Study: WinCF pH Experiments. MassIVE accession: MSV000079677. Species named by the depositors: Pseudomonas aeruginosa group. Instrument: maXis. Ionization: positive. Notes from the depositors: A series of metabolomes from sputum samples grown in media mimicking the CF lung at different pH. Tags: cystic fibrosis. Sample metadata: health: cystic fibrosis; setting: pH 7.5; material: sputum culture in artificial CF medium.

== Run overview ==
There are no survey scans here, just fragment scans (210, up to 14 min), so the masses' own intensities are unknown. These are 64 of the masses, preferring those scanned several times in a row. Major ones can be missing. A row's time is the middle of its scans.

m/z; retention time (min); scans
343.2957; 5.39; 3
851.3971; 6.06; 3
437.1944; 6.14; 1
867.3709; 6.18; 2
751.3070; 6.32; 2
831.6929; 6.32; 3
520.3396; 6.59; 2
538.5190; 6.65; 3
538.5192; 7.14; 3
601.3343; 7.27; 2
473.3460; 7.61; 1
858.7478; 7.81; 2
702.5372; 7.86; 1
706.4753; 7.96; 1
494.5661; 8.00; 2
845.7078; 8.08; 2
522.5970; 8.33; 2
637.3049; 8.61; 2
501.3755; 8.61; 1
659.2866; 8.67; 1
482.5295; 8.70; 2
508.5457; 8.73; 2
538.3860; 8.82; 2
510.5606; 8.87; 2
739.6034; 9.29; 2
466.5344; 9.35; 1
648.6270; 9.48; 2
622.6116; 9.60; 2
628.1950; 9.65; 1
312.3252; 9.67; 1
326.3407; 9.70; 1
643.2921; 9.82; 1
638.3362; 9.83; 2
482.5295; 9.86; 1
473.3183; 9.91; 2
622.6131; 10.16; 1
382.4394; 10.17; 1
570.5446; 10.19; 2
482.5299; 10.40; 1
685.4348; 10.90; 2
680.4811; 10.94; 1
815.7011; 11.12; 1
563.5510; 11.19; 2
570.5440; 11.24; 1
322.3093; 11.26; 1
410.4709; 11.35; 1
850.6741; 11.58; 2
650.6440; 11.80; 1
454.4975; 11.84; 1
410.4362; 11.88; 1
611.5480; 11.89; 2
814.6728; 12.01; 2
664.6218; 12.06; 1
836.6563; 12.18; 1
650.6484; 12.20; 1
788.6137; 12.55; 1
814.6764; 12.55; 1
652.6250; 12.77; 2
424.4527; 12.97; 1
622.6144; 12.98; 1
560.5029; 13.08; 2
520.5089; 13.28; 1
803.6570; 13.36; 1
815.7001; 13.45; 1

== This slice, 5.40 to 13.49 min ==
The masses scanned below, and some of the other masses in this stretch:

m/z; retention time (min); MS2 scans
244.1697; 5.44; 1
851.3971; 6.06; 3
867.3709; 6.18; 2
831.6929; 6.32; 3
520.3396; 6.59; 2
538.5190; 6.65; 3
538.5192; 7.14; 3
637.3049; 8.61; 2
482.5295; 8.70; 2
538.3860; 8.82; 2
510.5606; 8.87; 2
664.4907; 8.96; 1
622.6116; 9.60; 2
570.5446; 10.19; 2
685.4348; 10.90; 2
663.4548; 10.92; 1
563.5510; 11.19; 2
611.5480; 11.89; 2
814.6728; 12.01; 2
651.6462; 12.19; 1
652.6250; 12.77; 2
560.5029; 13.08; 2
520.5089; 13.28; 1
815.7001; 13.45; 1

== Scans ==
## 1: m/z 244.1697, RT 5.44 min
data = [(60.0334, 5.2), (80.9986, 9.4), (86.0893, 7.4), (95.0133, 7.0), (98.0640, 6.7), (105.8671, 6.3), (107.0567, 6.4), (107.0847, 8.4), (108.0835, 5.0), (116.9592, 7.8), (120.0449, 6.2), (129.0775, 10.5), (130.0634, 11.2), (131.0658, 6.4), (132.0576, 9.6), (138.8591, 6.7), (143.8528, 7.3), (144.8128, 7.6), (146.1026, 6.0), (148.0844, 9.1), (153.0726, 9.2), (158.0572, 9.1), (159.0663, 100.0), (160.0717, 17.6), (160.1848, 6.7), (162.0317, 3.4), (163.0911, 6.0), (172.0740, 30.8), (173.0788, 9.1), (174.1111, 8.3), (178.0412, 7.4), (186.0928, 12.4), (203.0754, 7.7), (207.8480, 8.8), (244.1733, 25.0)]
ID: Composition C16H22NO+; not identified further. A better scan would help confirm this.

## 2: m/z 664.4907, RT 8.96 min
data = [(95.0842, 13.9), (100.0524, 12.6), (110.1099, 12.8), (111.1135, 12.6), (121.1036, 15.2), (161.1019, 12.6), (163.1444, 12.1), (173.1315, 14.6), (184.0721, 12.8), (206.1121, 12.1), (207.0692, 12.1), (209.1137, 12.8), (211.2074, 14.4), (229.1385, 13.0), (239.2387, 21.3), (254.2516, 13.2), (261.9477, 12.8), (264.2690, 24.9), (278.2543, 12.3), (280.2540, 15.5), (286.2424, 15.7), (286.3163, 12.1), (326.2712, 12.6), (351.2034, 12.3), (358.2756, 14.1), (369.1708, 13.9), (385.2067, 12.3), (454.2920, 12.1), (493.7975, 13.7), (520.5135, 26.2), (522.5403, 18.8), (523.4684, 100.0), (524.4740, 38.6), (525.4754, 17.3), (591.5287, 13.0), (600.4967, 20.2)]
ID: Ion formula probably C35H71NO8P+.

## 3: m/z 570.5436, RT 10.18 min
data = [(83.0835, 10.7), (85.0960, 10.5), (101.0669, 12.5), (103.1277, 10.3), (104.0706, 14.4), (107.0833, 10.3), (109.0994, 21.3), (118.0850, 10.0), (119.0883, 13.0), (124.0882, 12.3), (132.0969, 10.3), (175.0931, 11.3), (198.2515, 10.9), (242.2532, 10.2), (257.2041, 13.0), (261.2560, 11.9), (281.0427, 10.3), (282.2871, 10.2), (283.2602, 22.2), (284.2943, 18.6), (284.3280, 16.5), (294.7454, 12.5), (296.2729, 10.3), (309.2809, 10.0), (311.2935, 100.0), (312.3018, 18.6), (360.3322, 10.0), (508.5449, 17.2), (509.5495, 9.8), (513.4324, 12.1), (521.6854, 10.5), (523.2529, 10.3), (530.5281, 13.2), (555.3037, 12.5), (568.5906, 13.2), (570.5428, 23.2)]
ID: Low-mass fragments fit 104.0706 C4H10NO2+. Formula candidates: C35H72NO4+, score 0.18.

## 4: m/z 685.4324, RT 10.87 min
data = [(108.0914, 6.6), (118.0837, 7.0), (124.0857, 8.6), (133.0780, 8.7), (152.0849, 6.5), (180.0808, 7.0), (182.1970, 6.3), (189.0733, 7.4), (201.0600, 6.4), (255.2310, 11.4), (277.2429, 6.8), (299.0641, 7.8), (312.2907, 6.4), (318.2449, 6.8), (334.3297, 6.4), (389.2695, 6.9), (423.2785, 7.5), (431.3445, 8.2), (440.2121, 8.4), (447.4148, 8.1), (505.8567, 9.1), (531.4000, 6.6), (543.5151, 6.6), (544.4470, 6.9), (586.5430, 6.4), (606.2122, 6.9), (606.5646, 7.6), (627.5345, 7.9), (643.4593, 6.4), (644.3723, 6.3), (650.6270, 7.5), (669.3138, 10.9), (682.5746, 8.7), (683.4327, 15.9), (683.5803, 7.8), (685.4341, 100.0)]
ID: Ion formula probably C42H63NaO4P+. This ion alone may not settle the call.

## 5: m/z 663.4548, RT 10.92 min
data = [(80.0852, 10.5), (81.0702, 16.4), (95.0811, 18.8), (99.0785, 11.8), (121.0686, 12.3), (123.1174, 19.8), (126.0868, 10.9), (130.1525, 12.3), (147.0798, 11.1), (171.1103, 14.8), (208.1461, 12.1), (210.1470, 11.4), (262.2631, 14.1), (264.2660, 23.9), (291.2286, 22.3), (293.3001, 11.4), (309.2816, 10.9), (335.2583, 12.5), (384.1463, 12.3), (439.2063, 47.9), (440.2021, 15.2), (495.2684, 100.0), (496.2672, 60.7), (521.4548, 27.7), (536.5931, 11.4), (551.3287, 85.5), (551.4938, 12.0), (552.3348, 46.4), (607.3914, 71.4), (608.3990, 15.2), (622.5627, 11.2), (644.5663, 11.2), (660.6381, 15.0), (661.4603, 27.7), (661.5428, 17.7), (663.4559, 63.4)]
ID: [M+H]+ of C42H63O4P; best candidate, uncertain: Tris(2,4-di-tert-butylphenyl)phosphate, CC(C)(C)c1ccc(OP(=O)(Oc2ccc(C(C)(C)C)cc2C(C)(C)C)Oc2ccc(C(C)(C)C)cc2C(C)(C)C)c(C(C)(C)C)c1.

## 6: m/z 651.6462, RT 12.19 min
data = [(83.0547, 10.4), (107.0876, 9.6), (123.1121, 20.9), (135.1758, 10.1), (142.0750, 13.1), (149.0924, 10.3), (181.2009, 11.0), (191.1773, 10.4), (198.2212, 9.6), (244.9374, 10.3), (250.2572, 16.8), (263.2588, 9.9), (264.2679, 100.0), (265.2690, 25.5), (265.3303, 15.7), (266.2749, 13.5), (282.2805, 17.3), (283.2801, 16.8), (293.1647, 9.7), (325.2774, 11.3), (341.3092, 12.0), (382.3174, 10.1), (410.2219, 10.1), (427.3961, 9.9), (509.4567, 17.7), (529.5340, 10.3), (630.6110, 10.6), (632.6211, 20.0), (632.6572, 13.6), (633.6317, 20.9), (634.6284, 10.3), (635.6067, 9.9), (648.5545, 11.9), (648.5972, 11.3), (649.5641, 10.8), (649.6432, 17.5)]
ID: Ion formula probably C42H84NO3+. What was isolated is the M+1 isotope of that ion.

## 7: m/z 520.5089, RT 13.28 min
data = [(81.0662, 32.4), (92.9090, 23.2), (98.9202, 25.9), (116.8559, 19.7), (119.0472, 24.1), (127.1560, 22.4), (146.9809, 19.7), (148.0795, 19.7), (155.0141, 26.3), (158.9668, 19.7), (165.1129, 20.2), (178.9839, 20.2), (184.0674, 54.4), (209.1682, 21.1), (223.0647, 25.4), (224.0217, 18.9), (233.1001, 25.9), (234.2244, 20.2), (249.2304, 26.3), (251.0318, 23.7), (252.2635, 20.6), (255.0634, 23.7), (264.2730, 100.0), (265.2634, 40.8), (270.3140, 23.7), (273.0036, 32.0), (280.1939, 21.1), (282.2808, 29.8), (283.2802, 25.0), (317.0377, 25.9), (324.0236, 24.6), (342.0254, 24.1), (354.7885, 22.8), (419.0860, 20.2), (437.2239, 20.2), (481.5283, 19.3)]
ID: Ion formula probably C34H66NO2+. Much of the strong signal is not assigned to this ion.

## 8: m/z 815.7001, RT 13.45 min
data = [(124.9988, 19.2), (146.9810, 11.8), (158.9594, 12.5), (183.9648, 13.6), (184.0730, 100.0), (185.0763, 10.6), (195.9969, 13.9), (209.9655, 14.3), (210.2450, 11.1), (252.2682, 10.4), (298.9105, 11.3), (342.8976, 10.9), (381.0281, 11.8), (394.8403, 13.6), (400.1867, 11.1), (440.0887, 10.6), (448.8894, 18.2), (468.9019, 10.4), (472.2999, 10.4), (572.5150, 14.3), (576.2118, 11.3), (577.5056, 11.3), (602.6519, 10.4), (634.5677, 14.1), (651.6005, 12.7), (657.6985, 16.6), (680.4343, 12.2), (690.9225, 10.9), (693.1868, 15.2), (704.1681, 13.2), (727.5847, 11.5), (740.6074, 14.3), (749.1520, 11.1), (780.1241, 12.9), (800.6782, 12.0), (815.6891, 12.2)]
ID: Likely the lipid SM 42:1;O2 (C47H95N2O6P, [M+H]+).

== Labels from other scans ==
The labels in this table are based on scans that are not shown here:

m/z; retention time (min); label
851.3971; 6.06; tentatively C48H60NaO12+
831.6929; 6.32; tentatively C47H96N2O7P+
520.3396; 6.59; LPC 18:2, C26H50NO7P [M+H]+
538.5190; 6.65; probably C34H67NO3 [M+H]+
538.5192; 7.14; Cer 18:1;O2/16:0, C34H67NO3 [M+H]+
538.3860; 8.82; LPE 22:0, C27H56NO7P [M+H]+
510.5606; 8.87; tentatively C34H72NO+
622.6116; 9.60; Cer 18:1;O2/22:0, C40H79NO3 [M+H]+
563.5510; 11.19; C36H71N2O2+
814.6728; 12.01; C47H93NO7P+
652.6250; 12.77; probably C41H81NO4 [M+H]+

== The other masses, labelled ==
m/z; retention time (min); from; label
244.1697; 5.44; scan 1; probably C16H22NO+
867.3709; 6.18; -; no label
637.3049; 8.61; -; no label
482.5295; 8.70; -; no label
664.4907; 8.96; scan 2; tentatively C35H71NO8P+
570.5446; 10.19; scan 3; no label
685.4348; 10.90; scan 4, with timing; probably [M+Na]+ of the molecule that gives 663.4548 (tentatively Tris(2,4-di-tert-butylphenyl)phosphate), usually a lab contaminant
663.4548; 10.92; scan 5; tentatively Tris(2,4-di-tert-butylphenyl)phosphate, C42H63O4P [M+H]+, usually a lab contaminant
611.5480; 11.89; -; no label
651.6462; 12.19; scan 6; perhaps an isotope peak of C42H84NO3+
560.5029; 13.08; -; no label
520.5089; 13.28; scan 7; tentatively C34H66NO2+ (the spectrum may be mixed)
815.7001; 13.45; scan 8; likely SM 42:1;O2, C47H95N2O6P [M+H]+

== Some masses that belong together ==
- At 10.92 min, 2 masses probably come from one molecule, tentatively Tris(2,4-di-tert-butylphenyl)phosphate (C42H63O4P), usually a lab contaminant: 663.4548 [M+H]+ and 685.4348 [M+Na]+.